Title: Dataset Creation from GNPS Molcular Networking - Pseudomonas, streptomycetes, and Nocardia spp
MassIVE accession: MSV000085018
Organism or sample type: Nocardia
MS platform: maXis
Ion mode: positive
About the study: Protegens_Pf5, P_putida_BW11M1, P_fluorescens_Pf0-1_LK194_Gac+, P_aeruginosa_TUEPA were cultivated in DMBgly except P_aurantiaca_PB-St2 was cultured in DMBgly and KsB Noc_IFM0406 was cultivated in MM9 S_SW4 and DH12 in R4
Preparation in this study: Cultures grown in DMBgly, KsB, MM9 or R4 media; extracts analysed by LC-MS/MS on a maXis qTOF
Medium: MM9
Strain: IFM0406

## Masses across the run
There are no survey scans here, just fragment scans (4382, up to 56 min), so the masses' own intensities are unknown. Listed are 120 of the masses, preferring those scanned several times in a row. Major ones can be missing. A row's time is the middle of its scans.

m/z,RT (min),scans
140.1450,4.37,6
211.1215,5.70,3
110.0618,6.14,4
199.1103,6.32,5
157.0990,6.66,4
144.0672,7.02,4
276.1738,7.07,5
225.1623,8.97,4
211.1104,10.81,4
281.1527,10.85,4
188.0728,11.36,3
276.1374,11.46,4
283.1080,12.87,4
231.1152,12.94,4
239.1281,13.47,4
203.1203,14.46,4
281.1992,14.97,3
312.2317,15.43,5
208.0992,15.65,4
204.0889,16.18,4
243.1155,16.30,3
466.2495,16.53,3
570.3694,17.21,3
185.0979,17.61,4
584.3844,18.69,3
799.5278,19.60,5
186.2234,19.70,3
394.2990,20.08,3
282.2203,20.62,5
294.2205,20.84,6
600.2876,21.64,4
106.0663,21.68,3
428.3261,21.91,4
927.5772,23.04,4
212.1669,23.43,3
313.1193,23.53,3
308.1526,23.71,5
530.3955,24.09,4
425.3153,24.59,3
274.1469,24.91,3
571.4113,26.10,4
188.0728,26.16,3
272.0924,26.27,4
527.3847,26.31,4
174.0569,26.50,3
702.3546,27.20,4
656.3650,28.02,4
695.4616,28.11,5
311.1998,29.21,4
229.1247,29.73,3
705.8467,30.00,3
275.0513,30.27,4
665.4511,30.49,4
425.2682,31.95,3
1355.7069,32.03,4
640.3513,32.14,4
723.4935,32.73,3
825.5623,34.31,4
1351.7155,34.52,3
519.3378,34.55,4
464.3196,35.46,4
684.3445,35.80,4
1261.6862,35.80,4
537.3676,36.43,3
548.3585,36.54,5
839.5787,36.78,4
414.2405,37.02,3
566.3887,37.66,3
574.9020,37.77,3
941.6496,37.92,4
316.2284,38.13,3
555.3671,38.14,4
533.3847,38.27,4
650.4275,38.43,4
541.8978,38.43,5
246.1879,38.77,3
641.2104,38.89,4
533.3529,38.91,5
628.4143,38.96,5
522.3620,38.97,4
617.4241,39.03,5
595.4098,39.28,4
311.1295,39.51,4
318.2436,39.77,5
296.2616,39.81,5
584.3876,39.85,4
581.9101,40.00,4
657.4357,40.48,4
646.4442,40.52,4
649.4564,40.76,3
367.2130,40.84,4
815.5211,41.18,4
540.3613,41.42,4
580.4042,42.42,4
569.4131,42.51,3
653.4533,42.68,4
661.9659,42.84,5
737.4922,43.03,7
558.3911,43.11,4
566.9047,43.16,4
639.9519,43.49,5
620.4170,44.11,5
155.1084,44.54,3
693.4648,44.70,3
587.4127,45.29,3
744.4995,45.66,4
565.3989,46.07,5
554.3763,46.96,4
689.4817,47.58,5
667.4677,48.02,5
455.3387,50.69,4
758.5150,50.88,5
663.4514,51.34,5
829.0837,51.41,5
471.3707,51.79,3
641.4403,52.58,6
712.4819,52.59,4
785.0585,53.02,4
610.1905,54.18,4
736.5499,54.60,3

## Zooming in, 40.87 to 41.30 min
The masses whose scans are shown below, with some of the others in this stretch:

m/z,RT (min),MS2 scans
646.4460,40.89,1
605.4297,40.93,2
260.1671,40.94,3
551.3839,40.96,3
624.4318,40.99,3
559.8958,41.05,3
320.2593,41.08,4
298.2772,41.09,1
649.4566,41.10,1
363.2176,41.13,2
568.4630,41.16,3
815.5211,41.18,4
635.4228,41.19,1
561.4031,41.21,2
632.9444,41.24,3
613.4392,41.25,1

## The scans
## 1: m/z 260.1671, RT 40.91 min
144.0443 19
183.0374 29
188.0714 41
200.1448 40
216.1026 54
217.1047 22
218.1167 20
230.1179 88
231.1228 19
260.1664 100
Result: C16H22NO2+; most likely C16H21NO2 as [M+H]+. No structure assigned.
Peak formulas, by exact mass:
- 260.1664 = C16H22NO2+ (precursor)
- 230.1179 = C14H16NO2+ (C2H6 lost)
- 218.1167 = C13H16NO2+ (C3H6 lost)
- 216.1026 = C13H14NO2+ (C3H8 lost)
- 200.1448 = C14H18N+ (C2H4O2 lost)
- 188.0714 = C11H10NO2+ (C5H12 lost)
- 144.0443 = C9H6NO+

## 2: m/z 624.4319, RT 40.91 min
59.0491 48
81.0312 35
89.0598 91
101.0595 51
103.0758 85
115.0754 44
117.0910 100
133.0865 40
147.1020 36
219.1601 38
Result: Small ions: 133.0865 C6H13O3+, 89.0598 C4H9O2+, 59.0491 C3H7O+. Commonly read as 133.0865 (polyethylene glycol unit), 89.0598 (polyethylene glycol unit), though other structures fit. Ranked ion formulas (unconfirmed): C31H63NO9P+, score 0.15. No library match.

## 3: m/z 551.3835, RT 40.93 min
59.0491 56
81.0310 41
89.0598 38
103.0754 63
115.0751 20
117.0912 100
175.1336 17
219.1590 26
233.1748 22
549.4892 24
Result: Small ions: 89.0598 C4H9O2+, 59.0491 C3H7O+. Commonly read as 89.0598 (polyethylene glycol unit), though other structures fit. Formula: undetermined. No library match.

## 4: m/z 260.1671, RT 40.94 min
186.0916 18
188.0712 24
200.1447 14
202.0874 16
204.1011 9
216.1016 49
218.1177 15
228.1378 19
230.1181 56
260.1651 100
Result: C16H22NO2+; most likely C16H21NO2 as [M+H]+. No structure assigned.
Peak formulas, by exact mass:
- 260.1651 = C16H22NO2+ (precursor)
- 230.1181 = C14H16NO2+ (C2H6 lost)
- 228.1378 = C15H18NO+ (CH4O lost)
- 218.1177 = C13H16NO2+ (C3H6 lost)
- 216.1016 = C13H14NO2+ (C3H8 lost)
- 204.1011 = C12H14NO2+ (C4H8 lost)
- 202.0874 = C12H12NO2+ (C4H10 lost)
- 200.1447 = C14H18N+ (C2H4O2 lost)
- 188.0712 = C11H10NO2+ (C5H12 lost)
- 186.0916 = C12H12NO+ (C4H10O lost)

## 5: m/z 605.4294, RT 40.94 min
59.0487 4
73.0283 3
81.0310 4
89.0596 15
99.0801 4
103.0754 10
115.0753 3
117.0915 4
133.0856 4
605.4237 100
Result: Polidocanol, CCCCCCCCCCCCOCCOCCOCCOCCOCCOCCOCCOCCOCCO or a close isomer (C30H62O10, [M+Na]+).
Peak formulas, by exact mass:
- 605.4237 = C30H62NaO10+ (precursor)
- 133.0856 = C6H13O3+
- 117.0915 = C6H13O2+
- 115.0753 = C6H11O2+
- 103.0754 = C5H11O2+
- 99.0801 = C6H11O+
- 89.0596 = C4H9O2+
- 81.0310 = C3H6NaO+
- 73.0283 = C3H5O2+
- 59.0487 = C3H7O+

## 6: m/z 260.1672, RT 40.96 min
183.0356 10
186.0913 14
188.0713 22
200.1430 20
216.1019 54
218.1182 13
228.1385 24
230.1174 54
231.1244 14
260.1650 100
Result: C16H22NO2+; most likely C16H21NO2 as [M+H]+. No structure assigned.
Peak formulas, by exact mass:
- 260.1650 = C16H22NO2+ (precursor)
- 231.1244 = C14H17NO2+•
- 230.1174 = C14H16NO2+ (C2H6 lost)
- 228.1385 = C15H18NO+ (CH4O lost)
- 218.1182 = C13H16NO2+ (C3H6 lost)
- 216.1019 = C13H14NO2+ (C3H8 lost)
- 200.1430 = C14H18N+ (C2H4O2 lost)
- 188.0713 = C11H10NO2+ (C5H12 lost)
- 186.0913 = C12H12NO+ (C4H10O lost)

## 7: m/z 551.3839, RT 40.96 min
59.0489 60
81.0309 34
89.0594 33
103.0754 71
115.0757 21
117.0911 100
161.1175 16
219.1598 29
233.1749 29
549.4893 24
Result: Small ions: 89.0594 C4H9O2+, 59.0489 C3H7O+. Commonly read as 89.0594 (polyethylene glycol unit), though other structures fit. Formula: undetermined. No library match.

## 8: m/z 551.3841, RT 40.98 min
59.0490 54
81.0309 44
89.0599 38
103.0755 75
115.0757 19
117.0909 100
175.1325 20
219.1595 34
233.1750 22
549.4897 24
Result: Small ions: 89.0599 C4H9O2+, 59.0490 C3H7O+. Commonly read as 89.0599 (polyethylene glycol unit), though other structures fit. Formula: undetermined. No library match.

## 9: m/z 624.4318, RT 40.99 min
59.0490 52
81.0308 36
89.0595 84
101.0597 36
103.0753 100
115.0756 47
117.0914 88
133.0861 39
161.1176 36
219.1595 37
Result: Small ions: 89.0595 C4H9O2+, 59.0490 C3H7O+. Commonly read as 89.0595 (polyethylene glycol unit), though other structures fit. Ranked ion formulas (unconfirmed): C31H63NO9P+, score 0.33. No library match.

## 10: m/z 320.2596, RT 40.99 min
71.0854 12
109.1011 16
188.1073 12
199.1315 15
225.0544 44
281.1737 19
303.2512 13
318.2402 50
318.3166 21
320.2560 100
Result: Best ion formula, uncertain: C18H35NNaO2+. Another ion of the same compound would help confirm this.

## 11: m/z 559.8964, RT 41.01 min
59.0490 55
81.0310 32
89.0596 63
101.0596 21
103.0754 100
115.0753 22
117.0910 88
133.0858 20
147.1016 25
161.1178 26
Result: Small ions: 161.1178 C8H17O3+, 89.0596 C4H9O2+, 59.0490 C3H7O+. Commonly read as 89.0596 (polyethylene glycol unit), though other structures fit. Formula: undetermined. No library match.

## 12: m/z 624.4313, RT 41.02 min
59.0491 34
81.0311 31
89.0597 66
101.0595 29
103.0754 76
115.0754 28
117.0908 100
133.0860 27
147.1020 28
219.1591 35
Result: Small ions: 89.0597 C4H9O2+, 59.0491 C3H7O+. Commonly read as 89.0597 (polyethylene glycol unit), though other structures fit. Ranked ion formulas (unconfirmed): C33H58N3O8+, score 0.08. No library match.

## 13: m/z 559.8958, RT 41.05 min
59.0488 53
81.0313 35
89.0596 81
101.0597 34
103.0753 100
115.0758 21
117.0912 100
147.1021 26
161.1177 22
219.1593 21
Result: Small ions: 89.0596 C4H9O2+, 59.0488 C3H7O+. Commonly read as 89.0596 (polyethylene glycol unit), though other structures fit. Formula: undetermined. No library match.

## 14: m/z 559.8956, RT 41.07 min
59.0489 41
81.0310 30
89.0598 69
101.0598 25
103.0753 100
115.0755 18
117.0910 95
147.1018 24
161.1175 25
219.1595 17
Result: Small ions: 89.0598 C4H9O2+, 59.0489 C3H7O+. Commonly read as 89.0598 (polyethylene glycol unit), though other structures fit. Formula: undetermined. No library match.

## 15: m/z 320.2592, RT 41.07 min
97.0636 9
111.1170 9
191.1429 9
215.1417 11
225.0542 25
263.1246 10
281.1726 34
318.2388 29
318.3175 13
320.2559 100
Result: Ion formula C18H35NNaO2+; adduct and structure open. Another ion of the same compound would help confirm this.

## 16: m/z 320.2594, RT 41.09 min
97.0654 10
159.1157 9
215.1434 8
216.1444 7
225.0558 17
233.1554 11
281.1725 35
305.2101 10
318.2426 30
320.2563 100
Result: Ion formula C18H35NNaO2+; adduct and structure open. Another ion of the same compound would help confirm this.

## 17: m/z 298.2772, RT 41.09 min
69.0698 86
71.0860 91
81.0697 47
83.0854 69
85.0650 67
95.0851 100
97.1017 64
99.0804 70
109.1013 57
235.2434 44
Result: Ion formula C18H36NO2+; adduct and structure open.
Peak formulas, by exact mass:
- 235.2434 = C17H31+ (CH5NO2 lost)
- 109.1013 = C8H13+
- 99.0804 = C6H11O+
- 97.1017 = C7H13+
- 95.0851 = C7H11+
- 85.0650 = C5H9O+
- 83.0854 = C6H11+
- 81.0697 = C6H9+
- 71.0860 = C5H11+
- 69.0698 = C5H9+

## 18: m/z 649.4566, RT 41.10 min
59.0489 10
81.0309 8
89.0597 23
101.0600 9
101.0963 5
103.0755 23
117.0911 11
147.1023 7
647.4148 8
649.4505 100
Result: Small ions: 147.1023 C7H15O3+, 89.0597 C4H9O2+, 59.0489 C3H7O+. Commonly read as 89.0597 (polyethylene glycol unit), though other structures fit. Formula: undetermined. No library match.

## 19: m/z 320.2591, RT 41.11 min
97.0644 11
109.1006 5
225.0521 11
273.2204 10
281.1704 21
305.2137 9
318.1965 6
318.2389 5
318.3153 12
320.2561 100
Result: Ion formula C18H35NNaO2+; adduct and structure open. Another ion of the same compound would help confirm this.

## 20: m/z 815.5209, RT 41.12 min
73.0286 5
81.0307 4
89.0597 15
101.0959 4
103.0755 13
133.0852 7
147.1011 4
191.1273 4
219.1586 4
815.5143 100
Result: Small ions: 89.0597 C4H9O2+, 73.0286 C3H5O2+. Commonly read as 89.0597 (polyethylene glycol unit), though other structures fit. Formula: undetermined. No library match.

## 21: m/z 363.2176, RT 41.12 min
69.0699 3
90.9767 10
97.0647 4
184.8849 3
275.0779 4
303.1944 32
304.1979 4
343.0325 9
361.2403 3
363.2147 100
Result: Precursor loses C2H4O2 to 303.1944. Small ions: 69.0699 C5H9+. Formula: undetermined. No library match.

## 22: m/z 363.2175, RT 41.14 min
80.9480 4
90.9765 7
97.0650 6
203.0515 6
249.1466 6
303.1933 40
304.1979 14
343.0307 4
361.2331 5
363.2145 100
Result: Best ion formula, uncertain: C19H32NaO5+.
Peak formulas, by exact mass:
- 363.2145 = C19H32NaO5+ (precursor)
- 303.1933 = C17H28NaO3+ (C2H4O2 lost)
- 249.1466 = C13H22NaO3+
- 97.0650 = C6H9O+

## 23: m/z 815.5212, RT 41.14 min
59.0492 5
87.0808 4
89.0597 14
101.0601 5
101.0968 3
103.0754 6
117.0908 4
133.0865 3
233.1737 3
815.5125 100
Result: Best ion formula, uncertain: C41H76NaO14+. Another ion of the same compound would help confirm this.
Peak formulas, by exact mass:
- 815.5125 = C41H76NaO14+ (precursor)
- 233.1737 = C12H25O4+
- 133.0865 = C6H13O3+
- 117.0908 = C6H13O2+
- 103.0754 = C5H11O2+
- 101.0968 = C6H13O+
- 101.0601 = C5H9O2+
- 89.0597 = C4H9O2+
- 87.0808 = C5H11O+
- 59.0492 = C3H7O+

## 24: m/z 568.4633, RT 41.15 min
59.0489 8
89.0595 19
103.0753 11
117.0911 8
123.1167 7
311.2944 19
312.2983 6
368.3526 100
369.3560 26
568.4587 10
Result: C33H62NO6+; most likely C33H61NO6 as [M+H]+. No structure assigned.
Peak formulas, by exact mass:
- 568.4587 = C33H62NO6+ (precursor)
- 368.3526 = C23H46NO2+
- 311.2944 = C20H39O2+
- 123.1167 = C9H15+
- 117.0911 = C6H13O2+
- 103.0753 = C5H11O2+
- 59.0489 = C3H7O+
Structure candidates for C33H61NO6 [M+H]+, most likely first:
- CCCCCCCCCCCCCCCCCC(=O)OCCN1C(C)(C)CC(OC(=O)CCC(=O)O)CC1(C)C (in silico) 0.22
- something else 0.78

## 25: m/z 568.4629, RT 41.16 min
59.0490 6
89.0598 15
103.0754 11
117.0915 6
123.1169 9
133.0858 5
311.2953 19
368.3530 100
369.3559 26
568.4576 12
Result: C33H62NO6+; most likely C33H61NO6 as [M+H]+. No structure assigned.
Peak formulas, by exact mass:
- 568.4576 = C33H62NO6+ (precursor)
- 368.3530 = C23H46NO2+
- 311.2953 = C20H39O2+
- 123.1169 = C9H15+
- 117.0915 = C6H13O2+
- 103.0754 = C5H11O2+
- 59.0490 = C3H7O+
Structure candidates for C33H61NO6 [M+H]+, most likely first:
- CCCCCCCCCCCCCCCCCC(=O)OCCN1C(C)(C)CC(OC(=O)CCC(=O)O)CC1(C)C (in silico) 0.22
- something else 0.78

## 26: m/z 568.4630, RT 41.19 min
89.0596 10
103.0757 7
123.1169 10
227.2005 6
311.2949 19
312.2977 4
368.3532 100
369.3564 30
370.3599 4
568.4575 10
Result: C33H62NO6+; most likely C33H61NO6 as [M+H]+. No structure assigned.
Peak formulas, by exact mass:
- 568.4575 = C33H62NO6+ (precursor)
- 368.3532 = C23H46NO2+
- 311.2949 = C20H39O2+
- 227.2005 = C14H27O2+
- 123.1169 = C9H15+
- 103.0757 = C5H11O2+
Structure candidates for C33H61NO6 [M+H]+, most likely first:
- CCCCCCCCCCCCCCCCCC(=O)OCCN1C(C)(C)CC(OC(=O)CCC(=O)O)CC1(C)C (in silico) 0.22
- something else 0.78

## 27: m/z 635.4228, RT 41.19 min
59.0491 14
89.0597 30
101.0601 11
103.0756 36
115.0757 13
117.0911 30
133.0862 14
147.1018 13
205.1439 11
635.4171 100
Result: Small ions: 89.0597 C4H9O2+, 59.0491 C3H7O+. Commonly read as 89.0597 (polyethylene glycol unit), though other structures fit. Ranked ion formulas (unconfirmed): C36H59O9+, score 0.29. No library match.

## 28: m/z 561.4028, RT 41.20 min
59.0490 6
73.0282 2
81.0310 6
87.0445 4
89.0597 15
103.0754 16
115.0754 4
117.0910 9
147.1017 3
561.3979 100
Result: C28H58NaO9+; most likely C28H58O9 as [M+Na]+. No structure assigned. Class: Organooxygen compounds.
Peak formulas, by exact mass:
- 561.3979 = C28H58NaO9+ (precursor)
- 147.1017 = C7H15O3+
- 117.0910 = C6H13O2+
- 115.0754 = C6H11O2+
- 103.0754 = C5H11O2+
- 89.0597 = C4H9O2+
- 87.0445 = C4H7O2+
- 81.0310 = C3H6NaO+
- 73.0282 = C3H5O2+
- 59.0490 = C3H7O+

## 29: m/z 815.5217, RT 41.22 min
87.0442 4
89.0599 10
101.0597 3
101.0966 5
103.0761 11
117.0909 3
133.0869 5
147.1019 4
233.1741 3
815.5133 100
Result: Best ion formula, uncertain: C41H76NaO14+. Another ion of the same compound would help confirm this.
Peak formulas, by exact mass:
- 815.5133 = C41H76NaO14+ (precursor)
- 233.1741 = C12H25O4+
- 147.1019 = C7H15O3+
- 133.0869 = C6H13O3+
- 117.0909 = C6H13O2+
- 103.0761 = C5H11O2+
- 101.0966 = C6H13O+
- 101.0597 = C5H9O2+
- 89.0599 = C4H9O2+
- 87.0442 = C4H7O2+

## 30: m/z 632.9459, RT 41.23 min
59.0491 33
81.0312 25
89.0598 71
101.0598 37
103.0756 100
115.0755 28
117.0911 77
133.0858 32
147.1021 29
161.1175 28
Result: Small ions: 147.1021 C7H15O3+, 89.0598 C4H9O2+, 59.0491 C3H7O+. Commonly read as 89.0598 (polyethylene glycol unit), though other structures fit. Formula: undetermined. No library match.

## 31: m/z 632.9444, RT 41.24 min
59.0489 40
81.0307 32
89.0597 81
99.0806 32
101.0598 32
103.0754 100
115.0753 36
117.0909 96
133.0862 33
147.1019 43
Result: Small ions: 89.0597 C4H9O2+, 59.0489 C3H7O+. Commonly read as 89.0597 (polyethylene glycol unit), though other structures fit. Formula: undetermined. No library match.

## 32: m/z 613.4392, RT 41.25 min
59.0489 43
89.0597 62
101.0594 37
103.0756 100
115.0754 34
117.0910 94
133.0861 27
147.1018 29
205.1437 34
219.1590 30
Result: Small ions: 89.0597 C4H9O2+, 59.0489 C3H7O+. Commonly read as 89.0597 (polyethylene glycol unit), though other structures fit. Ranked ion formulas (unconfirmed): C34H61O9+, score 0.33. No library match.

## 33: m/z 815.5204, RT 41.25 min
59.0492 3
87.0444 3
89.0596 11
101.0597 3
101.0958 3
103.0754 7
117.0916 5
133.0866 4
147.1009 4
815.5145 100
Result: Best ion formula, uncertain: C41H76NaO14+. Another ion of the same compound would help confirm this.
Peak formulas, by exact mass:
- 815.5145 = C41H76NaO14+ (precursor)
- 147.1009 = C7H15O3+
- 133.0866 = C6H13O3+
- 117.0916 = C6H13O2+
- 103.0754 = C5H11O2+
- 101.0958 = C6H13O+
- 101.0597 = C5H9O2+
- 89.0596 = C4H9O2+
- 87.0444 = C4H7O2+
- 59.0492 = C3H7O+

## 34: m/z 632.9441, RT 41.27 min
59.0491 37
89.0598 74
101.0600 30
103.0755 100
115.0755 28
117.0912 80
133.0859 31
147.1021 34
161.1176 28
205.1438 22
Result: Small ions: 89.0598 C4H9O2+, 59.0491 C3H7O+. Commonly read as 89.0598 (polyethylene glycol unit), though other structures fit. Formula: undetermined. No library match.

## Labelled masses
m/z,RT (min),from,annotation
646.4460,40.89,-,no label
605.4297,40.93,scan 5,"Polidocanol or an isomer, C30H62O10 [M+Na]+, usually a lab contaminant"
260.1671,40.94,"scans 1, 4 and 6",probably C16H21NO2 [M+H]+
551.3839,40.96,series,"likely a PEG-type polymer or detergent, one of a series 44.026 Da apart in neutral mass"
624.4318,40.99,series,"likely a PEG-type polymer or detergent, one of a series 44.026 Da apart in neutral mass"
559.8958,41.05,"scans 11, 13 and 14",no label
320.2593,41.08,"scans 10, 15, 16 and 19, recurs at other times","tentatively C18H35NNaO2+ (perhaps background, or a peak's tail)"
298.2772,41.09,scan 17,C18H36NO2+
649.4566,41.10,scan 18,no label
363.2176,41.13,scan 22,tentatively C19H32NaO5+
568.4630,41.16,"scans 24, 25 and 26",probably C33H61NO6 [M+H]+
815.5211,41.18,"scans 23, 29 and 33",tentatively C41H76NaO14+
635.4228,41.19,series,"likely a PEG-type polymer or detergent, one of a series 44.026 Da apart in neutral mass"
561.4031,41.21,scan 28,probably C28H58O9 [M+Na]+
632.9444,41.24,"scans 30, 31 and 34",no label
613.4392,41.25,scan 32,no label